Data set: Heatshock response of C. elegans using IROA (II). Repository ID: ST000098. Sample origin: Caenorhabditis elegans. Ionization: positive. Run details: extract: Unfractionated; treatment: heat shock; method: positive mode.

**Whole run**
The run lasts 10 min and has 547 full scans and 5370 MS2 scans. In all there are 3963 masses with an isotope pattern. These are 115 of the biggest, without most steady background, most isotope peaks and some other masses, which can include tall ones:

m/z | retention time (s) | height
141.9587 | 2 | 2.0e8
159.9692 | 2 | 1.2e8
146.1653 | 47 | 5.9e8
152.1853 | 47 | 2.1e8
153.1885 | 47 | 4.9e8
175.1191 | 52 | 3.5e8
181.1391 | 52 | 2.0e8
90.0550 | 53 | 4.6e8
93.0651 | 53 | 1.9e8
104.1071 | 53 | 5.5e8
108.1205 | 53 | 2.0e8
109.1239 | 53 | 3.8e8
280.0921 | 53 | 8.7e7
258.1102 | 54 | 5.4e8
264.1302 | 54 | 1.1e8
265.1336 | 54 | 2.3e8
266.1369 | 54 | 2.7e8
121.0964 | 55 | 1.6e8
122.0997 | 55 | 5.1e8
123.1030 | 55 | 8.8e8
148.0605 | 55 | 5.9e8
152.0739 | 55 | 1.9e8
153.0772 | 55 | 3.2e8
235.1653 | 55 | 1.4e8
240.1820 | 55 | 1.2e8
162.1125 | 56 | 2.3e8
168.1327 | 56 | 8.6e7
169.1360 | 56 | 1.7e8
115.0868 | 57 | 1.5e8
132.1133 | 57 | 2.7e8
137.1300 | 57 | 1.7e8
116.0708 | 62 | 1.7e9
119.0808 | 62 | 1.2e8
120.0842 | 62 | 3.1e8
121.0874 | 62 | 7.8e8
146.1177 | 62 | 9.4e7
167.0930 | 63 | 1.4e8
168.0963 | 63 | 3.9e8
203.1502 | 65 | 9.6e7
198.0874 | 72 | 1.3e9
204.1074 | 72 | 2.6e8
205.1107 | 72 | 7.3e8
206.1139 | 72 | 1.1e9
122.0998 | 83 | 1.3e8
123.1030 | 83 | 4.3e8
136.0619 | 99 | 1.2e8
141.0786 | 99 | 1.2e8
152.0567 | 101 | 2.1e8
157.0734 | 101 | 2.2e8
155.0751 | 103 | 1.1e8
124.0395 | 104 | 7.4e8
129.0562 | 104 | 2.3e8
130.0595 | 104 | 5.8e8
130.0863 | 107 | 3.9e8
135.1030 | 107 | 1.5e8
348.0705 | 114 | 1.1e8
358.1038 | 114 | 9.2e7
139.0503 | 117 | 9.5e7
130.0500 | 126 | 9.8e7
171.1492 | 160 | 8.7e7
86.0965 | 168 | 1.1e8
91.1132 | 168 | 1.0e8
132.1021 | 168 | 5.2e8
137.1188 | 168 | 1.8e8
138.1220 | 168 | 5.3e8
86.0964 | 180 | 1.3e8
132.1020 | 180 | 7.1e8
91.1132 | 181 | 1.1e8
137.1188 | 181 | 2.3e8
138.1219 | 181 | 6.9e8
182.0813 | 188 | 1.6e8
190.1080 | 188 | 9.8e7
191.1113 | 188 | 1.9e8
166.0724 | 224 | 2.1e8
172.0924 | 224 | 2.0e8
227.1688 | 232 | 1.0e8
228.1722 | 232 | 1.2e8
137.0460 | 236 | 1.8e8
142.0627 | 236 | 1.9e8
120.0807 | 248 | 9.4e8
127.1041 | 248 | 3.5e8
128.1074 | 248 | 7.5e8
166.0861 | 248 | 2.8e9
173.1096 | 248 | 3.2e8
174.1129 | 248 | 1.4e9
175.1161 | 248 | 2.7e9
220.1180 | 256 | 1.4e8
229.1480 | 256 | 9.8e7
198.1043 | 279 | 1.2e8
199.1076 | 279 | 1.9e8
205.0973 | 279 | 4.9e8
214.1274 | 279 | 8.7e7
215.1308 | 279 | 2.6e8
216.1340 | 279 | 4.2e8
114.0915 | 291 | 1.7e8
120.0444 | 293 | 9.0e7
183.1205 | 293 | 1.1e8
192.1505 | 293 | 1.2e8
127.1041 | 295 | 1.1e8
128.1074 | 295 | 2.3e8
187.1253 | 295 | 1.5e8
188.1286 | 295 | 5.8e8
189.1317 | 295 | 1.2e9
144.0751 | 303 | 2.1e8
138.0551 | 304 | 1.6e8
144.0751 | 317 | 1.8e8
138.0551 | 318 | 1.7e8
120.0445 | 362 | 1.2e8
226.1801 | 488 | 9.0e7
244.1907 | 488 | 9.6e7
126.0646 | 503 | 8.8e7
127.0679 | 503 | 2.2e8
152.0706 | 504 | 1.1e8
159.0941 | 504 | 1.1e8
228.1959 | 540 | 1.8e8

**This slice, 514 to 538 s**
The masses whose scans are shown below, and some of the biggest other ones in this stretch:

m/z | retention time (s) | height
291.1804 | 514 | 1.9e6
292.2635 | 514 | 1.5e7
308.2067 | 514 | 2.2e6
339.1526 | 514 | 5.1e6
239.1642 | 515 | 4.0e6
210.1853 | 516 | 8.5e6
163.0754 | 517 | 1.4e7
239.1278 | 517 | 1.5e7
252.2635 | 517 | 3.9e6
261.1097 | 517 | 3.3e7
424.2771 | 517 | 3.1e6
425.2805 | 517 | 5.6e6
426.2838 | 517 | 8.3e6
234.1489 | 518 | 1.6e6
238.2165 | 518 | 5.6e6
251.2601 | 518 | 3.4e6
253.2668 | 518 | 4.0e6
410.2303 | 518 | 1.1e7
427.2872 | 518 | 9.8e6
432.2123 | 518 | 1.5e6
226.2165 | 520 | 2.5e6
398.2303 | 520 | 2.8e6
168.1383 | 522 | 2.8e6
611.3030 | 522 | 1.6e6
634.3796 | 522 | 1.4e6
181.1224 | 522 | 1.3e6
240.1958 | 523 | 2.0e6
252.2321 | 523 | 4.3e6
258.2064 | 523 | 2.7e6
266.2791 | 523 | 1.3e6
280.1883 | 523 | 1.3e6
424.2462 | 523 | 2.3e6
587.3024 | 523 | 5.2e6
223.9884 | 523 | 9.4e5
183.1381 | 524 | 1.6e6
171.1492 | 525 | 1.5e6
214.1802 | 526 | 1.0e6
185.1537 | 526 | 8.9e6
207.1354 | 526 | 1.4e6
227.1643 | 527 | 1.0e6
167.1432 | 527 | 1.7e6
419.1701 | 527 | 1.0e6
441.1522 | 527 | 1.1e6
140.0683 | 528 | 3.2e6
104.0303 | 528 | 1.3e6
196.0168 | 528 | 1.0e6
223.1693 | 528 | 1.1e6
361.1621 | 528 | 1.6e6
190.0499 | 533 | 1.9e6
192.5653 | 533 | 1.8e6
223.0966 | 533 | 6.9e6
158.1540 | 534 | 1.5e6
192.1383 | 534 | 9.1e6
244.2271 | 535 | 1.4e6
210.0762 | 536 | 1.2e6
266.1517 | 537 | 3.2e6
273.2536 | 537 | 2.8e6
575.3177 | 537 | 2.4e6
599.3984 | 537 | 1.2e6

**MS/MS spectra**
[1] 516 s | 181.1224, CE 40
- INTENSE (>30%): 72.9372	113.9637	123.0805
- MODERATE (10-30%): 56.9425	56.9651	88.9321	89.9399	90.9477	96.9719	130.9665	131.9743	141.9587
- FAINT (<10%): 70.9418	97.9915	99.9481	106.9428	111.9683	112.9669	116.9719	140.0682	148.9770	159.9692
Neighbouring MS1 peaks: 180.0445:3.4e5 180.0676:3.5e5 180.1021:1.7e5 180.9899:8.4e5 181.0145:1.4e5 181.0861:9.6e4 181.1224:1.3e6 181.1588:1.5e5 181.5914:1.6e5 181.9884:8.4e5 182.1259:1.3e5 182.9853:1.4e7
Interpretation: Likely inorganic or metal-containing ion. Estimated probability 0.80. The spectrum may be mixed.

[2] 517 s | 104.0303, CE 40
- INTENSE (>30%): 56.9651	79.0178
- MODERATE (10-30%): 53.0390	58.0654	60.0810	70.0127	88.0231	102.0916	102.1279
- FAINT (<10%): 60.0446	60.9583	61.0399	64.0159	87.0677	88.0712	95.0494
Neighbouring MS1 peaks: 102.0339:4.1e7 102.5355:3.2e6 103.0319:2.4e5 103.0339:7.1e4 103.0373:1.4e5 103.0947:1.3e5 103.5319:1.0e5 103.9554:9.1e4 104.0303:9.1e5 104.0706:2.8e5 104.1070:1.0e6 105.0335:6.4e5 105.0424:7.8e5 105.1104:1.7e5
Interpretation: No formula scored well. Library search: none. The spectrum may be mixed.

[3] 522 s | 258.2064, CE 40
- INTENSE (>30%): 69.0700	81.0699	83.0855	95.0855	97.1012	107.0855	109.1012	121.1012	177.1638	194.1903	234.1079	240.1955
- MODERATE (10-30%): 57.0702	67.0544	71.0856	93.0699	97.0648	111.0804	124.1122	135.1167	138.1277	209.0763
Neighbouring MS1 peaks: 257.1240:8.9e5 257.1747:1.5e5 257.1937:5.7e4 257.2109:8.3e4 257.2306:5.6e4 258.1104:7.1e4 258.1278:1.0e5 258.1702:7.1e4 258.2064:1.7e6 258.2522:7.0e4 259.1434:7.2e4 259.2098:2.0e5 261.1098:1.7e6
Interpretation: Tentative composition C14H28NO3+. The call may need more than this one scan. Estimated probability 0.71.
Peak formulas, by exact mass: 57.0702 C4H9+; 67.0544 C5H7+; 69.0700 C5H9+; 71.0856 C5H11+; 81.0699 C6H9+; 83.0855 C6H11+; 93.0699 C7H9+; 95.0855 C7H11+; 97.0648 C6H9O+; 97.1012 C7H13+; 107.0855 C8H11+; 109.1012 C8H13+; 111.0804 C7H11O+; 121.1012 C9H13+; 124.1122 C8H14N+; 135.1167 C10H15+; 138.1277 C9H16N+; 177.1638 C13H21+; 194.1903 C13H24N+; 240.1955 C14H26NO2+

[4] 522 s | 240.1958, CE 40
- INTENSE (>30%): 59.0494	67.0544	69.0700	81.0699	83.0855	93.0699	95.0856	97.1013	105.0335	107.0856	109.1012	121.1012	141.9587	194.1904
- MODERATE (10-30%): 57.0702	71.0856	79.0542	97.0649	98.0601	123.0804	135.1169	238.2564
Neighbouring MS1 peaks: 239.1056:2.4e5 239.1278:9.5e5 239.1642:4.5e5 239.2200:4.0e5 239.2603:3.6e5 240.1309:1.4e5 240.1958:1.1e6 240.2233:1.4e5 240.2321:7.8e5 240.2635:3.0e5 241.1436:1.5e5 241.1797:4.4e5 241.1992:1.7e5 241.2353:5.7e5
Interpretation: Elutes with scan 3, and the two masses fit one molecule, C14H27NO3, as [M+H]+ there and [M+H-H2O]+ here. That would make the ion C14H26NO2+.
Peak formulas, by exact mass: 57.0702 C4H9+; 59.0494 C3H7O+; 67.0544 C5H7+; 69.0700 C5H9+; 71.0856 C5H11+; 79.0542 C6H7+; 81.0699 C6H9+; 83.0855 C6H11+; 93.0699 C7H9+; 95.0856 C7H11+; 97.0649 C6H9O+; 97.1013 C7H13+; 98.0601 C5H8NO+; 105.0335 C7H5O+; 107.0856 C8H11+; 109.1012 C8H13+; 121.1012 C9H13+; 123.0804 C8H11O+; 135.1169 C10H15+; 194.1904 C13H24N+

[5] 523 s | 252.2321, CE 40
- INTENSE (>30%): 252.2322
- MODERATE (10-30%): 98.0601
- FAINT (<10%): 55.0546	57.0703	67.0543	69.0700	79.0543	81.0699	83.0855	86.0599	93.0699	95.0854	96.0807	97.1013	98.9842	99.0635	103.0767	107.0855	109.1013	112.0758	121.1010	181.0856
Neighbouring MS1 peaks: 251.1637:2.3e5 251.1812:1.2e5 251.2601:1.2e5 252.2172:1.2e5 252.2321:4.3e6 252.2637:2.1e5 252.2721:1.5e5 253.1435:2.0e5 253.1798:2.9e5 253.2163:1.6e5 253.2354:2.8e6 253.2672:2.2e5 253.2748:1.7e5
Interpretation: Low-mass fragments fit 121.1010 C9H13+, 112.0758 C6H10NO+, 109.1013 C8H13+, 107.0855 C8H11+, 98.0601 C5H8NO+, 97.1013 C7H13+, 96.0807 C6H10N+, 95.0854 C7H11+, 93.0699 C7H9+, 86.0599 C4H8NO+, 83.0855 C6H11+, 81.0699 C6H9+, 79.0543 C6H7+, 69.0700 C5H9+, 67.0543 C5H7+, 57.0703 C4H9+, 55.0546 C4H7+. No formula scored well. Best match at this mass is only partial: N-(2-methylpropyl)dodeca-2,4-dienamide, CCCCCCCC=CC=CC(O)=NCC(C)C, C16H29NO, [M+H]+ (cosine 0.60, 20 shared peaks). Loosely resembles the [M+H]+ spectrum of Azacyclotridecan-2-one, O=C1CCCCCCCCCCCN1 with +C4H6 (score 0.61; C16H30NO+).

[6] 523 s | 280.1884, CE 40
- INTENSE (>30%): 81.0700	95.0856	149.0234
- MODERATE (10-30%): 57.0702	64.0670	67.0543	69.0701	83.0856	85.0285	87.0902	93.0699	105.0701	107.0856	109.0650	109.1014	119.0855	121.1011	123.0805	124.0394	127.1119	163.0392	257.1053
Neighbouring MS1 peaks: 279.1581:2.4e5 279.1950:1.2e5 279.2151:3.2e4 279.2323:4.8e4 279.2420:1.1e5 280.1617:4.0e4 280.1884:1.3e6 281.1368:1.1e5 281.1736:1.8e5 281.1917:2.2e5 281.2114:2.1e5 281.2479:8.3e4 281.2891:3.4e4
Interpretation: Comes out with scan 3, and the two masses fit one molecule, C14H27NO3, as [M+H]+ there and [M+Na]+ here. Going by this scan only: Low-mass fragments fit 127.1119 C8H15O+, 109.1014 C8H13+, 95.0856 C7H11+, 85.0285 C4H5O2+, 83.0856 C6H11+, 81.0700 C6H9+, 69.0701 C5H9+, 67.0543 C5H7+, 57.0702 C4H9+. Candidate ion formulas, none certain: C14H27NNaO3+, score 0.14. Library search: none.

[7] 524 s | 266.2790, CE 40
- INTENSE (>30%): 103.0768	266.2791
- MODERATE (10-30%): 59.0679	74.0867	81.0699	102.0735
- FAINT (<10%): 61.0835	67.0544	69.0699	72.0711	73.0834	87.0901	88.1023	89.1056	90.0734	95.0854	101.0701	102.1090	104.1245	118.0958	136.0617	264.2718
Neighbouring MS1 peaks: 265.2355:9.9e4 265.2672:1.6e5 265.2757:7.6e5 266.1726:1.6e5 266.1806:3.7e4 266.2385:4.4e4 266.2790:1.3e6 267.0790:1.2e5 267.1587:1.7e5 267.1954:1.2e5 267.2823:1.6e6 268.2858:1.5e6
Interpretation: No formula scored well. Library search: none.

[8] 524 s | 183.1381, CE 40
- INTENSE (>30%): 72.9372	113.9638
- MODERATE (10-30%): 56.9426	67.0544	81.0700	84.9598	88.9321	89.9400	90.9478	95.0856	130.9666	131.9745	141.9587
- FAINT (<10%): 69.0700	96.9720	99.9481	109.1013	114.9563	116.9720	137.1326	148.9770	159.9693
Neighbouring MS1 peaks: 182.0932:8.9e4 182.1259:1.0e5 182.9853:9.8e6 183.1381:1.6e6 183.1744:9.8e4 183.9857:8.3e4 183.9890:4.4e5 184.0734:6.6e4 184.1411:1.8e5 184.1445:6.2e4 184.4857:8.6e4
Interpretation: Tentative composition C11H19O2+. The call may need more than this one scan. Much of the strong signal is not assigned to this ion. The spectrum may be mixed.

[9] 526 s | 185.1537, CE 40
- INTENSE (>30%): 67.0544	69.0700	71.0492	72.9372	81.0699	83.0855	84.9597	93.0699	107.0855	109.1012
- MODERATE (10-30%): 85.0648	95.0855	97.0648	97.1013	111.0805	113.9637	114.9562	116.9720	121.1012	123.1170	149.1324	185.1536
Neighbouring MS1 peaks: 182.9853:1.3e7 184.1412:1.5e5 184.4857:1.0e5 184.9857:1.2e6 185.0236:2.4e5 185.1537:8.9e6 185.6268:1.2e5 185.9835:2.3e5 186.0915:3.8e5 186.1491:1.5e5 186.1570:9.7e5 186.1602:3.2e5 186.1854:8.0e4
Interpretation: C11H21O2+; most likely C11H20O2 as [M+H]+. No structure assigned. Estimated probability 0.89.
Peak formulas, by exact mass: 67.0544 C5H7+; 69.0700 C5H9+; 71.0492 C4H7O+; 81.0699 C6H9+; 83.0855 C6H11+; 85.0648 C5H9O+; 93.0699 C7H9+; 95.0855 C7H11+; 97.0648 C6H9O+; 97.1013 C7H13+; 107.0855 C8H11+; 109.1012 C8H13+; 111.0805 C7H11O+; 121.1012 C9H13+; 123.1170 C9H15+; 149.1324 C11H17+; 185.1536 C11H21O2+ precursor

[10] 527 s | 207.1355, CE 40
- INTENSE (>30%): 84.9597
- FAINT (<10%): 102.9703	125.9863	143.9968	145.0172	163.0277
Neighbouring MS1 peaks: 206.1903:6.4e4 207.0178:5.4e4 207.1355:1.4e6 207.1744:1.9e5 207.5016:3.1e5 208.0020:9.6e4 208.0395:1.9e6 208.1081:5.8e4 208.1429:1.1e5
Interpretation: Appears at about the same time as scan 9, and together they fit one molecule, C11H20O2, as [M+H]+ there and [M+Na]+ here. The ion is then C11H20NaO2+.

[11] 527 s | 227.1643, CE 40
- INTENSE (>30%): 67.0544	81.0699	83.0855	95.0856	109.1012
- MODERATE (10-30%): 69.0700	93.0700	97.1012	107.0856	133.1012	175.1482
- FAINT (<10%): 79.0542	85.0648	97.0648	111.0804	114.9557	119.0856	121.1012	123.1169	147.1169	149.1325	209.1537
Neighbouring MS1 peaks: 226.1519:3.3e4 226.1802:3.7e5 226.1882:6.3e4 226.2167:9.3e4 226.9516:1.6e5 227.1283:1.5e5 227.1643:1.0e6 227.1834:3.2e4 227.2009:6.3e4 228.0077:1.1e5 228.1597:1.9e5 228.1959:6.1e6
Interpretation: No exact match. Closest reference: FA 18:3;O ([M+H]+ 295.2268), shifted by -68.0626 (-C5H8). Formula C13H22O3, [M+H]+. The scaffold is a hypothesis.
Peak formulas, by exact mass: 67.0544 C5H7+; 69.0700 C5H9+; 79.0542 C6H7+; 81.0699 C6H9+; 83.0855 C6H11+; 85.0648 C5H9O+; 93.0700 C7H9+; 95.0856 C7H11+; 97.0648 C6H9O+; 97.1012 C7H13+; 107.0856 C8H11+; 109.1012 C8H13+; 111.0804 C7H11O+; 119.0856 C9H11+; 121.1012 C9H13+; 123.1169 C9H15+; 133.1012 C10H13+; 147.1169 C11H15+; 149.1325 C11H17+; 209.1537 C13H21O2+

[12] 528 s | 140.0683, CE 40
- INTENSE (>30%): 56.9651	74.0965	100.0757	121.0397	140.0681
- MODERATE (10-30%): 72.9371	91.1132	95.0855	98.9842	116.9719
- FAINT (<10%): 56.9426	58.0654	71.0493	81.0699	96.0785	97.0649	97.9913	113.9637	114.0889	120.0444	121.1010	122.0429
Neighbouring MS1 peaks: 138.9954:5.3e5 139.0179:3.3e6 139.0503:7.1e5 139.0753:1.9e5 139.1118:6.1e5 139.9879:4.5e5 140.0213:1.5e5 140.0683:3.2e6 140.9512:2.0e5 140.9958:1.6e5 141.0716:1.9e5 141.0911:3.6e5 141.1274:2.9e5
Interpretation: Ion formula C5H11NNaO2+; adduct and structure open. This ion alone may not settle the call. Much of the strong signal is not assigned to this ion.

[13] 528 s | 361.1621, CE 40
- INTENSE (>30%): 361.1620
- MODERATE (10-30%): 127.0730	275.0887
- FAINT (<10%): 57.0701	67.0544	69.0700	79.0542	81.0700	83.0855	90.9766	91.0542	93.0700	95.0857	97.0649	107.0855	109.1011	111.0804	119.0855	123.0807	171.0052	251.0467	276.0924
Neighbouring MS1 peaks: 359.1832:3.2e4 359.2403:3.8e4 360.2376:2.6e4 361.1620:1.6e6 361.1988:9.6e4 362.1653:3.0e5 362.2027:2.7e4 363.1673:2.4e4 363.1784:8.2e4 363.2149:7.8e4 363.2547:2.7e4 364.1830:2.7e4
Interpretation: Tentative composition C18H26NaO6+. Estimated probability 0.60.
Peak formulas, by exact mass: 57.0701 C4H9+; 67.0544 C5H7+; 69.0700 C5H9+; 79.0542 C6H7+; 81.0700 C6H9+; 83.0855 C6H11+; 91.0542 C7H7+; 93.0700 C7H9+; 95.0857 C7H11+; 97.0649 C6H9O+; 107.0855 C8H11+; 109.1011 C8H13+; 111.0804 C7H11O+; 119.0855 C9H11+; 123.0807 C8H11O+; 127.0730 C5H12NaO2+; 275.0887 C13H16NaO5+; 361.1620 C18H26NaO6+ precursor

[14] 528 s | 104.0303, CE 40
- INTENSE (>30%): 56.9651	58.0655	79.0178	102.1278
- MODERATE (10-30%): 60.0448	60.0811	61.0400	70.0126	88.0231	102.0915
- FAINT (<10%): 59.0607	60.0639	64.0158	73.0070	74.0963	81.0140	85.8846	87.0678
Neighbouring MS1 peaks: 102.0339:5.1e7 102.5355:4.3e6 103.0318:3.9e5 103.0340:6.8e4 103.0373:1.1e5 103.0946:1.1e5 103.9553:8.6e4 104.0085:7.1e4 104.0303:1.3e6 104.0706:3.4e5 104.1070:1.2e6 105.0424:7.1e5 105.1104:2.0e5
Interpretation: No formula scored well. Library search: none. The spectrum may be mixed.

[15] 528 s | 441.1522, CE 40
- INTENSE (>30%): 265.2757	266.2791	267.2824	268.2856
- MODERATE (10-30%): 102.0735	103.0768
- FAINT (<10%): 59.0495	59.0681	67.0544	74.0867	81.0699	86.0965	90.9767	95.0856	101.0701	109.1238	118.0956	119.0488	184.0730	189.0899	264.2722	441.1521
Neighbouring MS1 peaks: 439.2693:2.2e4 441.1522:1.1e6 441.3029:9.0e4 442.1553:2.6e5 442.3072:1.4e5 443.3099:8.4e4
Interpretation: Ion formula C22H26NaO8+; adduct and structure open. This ion alone may not settle the call. Much of the strong signal is not assigned to this ion.

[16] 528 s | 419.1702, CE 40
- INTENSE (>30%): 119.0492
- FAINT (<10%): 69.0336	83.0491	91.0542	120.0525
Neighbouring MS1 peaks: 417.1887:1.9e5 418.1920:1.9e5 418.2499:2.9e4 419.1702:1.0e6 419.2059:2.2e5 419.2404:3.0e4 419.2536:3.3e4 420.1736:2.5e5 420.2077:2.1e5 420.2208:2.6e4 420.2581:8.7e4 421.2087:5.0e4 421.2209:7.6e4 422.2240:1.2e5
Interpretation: Ion formula C22H27O8+; adduct and structure open. Estimated probability 0.96. Class: Benzene and substituted derivatives.
Peak formulas, by exact mass: 119.0492 C8H7O+
Chance of each structure for C22H26O8 [M+H]+: Cc1ccc(C(=O)OCC(O)C(O)C(O)C(O)COC(=O)c2ccc(C)cc2)cc1 (in silico), p=14%; not listed, p=86%

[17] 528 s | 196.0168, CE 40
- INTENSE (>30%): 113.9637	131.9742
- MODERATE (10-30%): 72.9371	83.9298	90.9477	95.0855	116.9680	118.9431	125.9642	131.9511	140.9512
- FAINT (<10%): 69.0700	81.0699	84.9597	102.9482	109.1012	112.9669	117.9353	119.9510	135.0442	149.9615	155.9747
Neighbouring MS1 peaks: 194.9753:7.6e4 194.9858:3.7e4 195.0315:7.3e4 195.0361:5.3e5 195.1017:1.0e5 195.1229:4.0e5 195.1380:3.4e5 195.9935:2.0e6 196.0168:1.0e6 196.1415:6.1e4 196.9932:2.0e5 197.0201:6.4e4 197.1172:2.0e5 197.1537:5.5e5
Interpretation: Likely inorganic or metal-containing ion. Estimated probability 0.65. The spectrum may be mixed.

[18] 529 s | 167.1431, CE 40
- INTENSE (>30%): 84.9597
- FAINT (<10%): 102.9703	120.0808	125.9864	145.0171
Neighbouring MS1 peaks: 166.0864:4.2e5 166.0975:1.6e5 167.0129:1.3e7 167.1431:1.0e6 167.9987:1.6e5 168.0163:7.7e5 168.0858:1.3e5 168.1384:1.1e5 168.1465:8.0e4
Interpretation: C11H19O+; most likely C11H18O as [M+H]+. No structure assigned. Much of the strong signal is not assigned to this ion. The spectrum may be mixed.

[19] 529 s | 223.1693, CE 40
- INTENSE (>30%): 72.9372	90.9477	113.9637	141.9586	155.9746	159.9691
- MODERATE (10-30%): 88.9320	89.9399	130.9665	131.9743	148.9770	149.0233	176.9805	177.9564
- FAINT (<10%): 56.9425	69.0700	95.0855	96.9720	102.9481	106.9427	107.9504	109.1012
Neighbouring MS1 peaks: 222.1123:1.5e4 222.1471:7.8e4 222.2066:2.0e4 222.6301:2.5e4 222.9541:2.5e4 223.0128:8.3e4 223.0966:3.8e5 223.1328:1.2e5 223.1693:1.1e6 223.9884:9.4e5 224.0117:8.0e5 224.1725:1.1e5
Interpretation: Tentative composition C14H23O2+. The call may need more than this one scan. Much of the strong signal is not assigned to this ion.

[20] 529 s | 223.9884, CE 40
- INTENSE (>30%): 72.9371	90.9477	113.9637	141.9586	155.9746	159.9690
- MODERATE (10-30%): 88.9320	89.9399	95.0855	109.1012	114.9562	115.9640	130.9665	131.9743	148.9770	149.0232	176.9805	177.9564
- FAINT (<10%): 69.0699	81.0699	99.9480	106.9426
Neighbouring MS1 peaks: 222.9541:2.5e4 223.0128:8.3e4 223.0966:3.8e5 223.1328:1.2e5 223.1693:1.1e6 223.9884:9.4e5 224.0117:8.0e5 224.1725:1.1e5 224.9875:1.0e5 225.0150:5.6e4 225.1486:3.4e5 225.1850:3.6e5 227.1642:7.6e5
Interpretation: Likely inorganic or metal-containing ion. Estimated probability 0.80. The spectrum may be mixed.

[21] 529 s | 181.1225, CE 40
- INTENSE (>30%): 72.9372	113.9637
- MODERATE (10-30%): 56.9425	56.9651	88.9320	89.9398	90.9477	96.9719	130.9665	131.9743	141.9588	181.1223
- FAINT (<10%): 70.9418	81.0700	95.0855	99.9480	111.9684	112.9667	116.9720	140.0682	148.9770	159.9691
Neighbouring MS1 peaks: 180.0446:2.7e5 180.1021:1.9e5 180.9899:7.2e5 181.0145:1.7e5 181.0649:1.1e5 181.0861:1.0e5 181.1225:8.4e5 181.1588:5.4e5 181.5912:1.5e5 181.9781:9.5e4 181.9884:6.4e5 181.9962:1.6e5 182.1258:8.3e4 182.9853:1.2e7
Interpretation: Likely inorganic or metal-containing ion. Estimated probability 0.80. The spectrum may be mixed.

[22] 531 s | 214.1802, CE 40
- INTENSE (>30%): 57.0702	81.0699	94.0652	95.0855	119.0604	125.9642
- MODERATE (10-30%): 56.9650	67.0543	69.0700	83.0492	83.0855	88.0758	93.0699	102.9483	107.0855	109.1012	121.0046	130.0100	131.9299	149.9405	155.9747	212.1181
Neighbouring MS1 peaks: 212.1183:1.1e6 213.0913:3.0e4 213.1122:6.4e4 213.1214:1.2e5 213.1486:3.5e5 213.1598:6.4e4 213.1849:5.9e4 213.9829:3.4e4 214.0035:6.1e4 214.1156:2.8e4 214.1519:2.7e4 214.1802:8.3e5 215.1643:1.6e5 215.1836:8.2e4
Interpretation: Tentative composition C12H24NO2+. Estimated probability 0.87.
Peak formulas, by exact mass: 57.0702 C4H9+; 67.0543 C5H7+; 69.0700 C5H9+; 81.0699 C6H9+; 83.0492 C5H7O+; 83.0855 C6H11+; 88.0758 C4H10NO+; 93.0699 C7H9+; 94.0652 C6H8N+; 95.0855 C7H11+; 107.0855 C8H11+; 109.1012 C8H13+

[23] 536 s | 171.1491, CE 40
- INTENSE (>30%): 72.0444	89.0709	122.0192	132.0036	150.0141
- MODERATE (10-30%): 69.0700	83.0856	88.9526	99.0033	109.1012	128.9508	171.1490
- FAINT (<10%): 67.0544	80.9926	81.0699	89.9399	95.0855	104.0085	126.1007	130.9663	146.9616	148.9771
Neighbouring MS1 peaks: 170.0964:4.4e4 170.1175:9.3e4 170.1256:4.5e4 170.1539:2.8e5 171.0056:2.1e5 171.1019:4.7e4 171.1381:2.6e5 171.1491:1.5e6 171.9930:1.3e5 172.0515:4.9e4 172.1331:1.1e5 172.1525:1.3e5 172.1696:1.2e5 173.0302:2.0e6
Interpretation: Tentative composition C9H19N2O+. The call may need more than this one scan. Much of the strong signal is not assigned to this ion.

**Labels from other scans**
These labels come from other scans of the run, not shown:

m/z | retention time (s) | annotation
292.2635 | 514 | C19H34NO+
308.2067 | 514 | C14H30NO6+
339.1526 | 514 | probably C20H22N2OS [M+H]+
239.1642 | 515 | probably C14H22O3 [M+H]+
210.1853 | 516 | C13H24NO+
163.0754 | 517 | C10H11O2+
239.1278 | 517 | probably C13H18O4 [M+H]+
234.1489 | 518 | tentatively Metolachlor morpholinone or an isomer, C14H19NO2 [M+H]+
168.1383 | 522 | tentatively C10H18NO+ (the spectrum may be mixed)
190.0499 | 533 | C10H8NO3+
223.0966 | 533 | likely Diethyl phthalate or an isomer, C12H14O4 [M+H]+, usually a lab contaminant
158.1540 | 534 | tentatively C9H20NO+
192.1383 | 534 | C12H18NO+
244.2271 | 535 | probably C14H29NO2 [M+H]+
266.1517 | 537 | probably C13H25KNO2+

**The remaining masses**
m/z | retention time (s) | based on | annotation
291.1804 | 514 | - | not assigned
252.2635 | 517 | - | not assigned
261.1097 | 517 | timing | probably [M+Na]+ of the molecule that gives 239.1278 (C13H18O4)
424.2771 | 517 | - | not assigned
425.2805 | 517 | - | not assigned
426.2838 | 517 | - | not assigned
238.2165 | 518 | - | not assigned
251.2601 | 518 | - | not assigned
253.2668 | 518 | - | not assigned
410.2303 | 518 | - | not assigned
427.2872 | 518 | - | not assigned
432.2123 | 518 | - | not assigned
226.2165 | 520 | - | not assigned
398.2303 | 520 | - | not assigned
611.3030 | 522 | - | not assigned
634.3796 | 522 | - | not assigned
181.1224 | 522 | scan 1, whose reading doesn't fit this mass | not assigned
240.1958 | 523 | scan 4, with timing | probably [M+H-H2O]+ of the molecule that gives 258.2064 (tentatively C14H27NO3)
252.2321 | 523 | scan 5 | not assigned
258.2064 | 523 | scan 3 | tentatively C14H28NO3+, which with 280.1883 and 240.1958 fits [M+H]+ of C14H27NO3
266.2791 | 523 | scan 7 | not assigned
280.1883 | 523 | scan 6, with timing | probably [M+Na]+ of the molecule that gives 258.2064 (tentatively C14H27NO3)
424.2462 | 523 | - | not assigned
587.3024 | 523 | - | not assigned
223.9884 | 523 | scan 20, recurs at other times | probably an inorganic or metal-containing ion (perhaps background, or a peak's tail)
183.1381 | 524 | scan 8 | tentatively C11H19O2+ (the spectrum may be mixed)
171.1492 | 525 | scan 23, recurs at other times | tentatively C9H19N2O+ (the spectrum may be mixed) (perhaps background, or a peak's tail)
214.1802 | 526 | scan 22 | tentatively C12H24NO2+
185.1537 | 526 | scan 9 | probably C11H20O2 [M+H]+
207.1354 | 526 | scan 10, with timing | probably [M+Na]+ of the molecule that gives 185.1537 (C11H20O2)
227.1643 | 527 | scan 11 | probably C13H22O3 [M+H]+
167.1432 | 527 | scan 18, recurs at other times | probably C11H18O [M+H]+ (the spectrum may be mixed) (perhaps background, or a peak's tail)
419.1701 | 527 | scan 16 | C22H27O8+
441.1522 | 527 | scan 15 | probably C22H26NaO8+ (the spectrum may be mixed)
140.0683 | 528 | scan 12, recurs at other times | probably C5H11NNaO2+ (the spectrum may be mixed) (perhaps background, or a peak's tail)
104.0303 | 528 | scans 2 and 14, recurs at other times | not assigned (perhaps background, or a peak's tail)
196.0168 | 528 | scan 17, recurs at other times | probably an inorganic or metal-containing ion (perhaps background, or a peak's tail)
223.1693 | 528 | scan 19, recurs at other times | tentatively C14H23O2+ (the spectrum may be mixed) (perhaps background, or a peak's tail)
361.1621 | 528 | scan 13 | tentatively C18H26NaO6+
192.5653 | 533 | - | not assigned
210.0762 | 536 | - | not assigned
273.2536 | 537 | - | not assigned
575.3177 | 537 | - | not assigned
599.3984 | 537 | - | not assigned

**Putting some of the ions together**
- At 517 s, 2 masses probably come from one molecule, C13H18O4: 239.1278 [M+H]+ and 261.1097 [M+Na]+.
- At 523 s, 3 masses probably come from one molecule, C14H27NO3: 258.2064 [M+H]+, 280.1883 [M+Na]+ and 240.1958 [M+H-H2O]+.
- At 526 s, 2 masses probably come from one molecule, C11H20O2: 185.1537 [M+H]+ and 207.1354 [M+Na]+.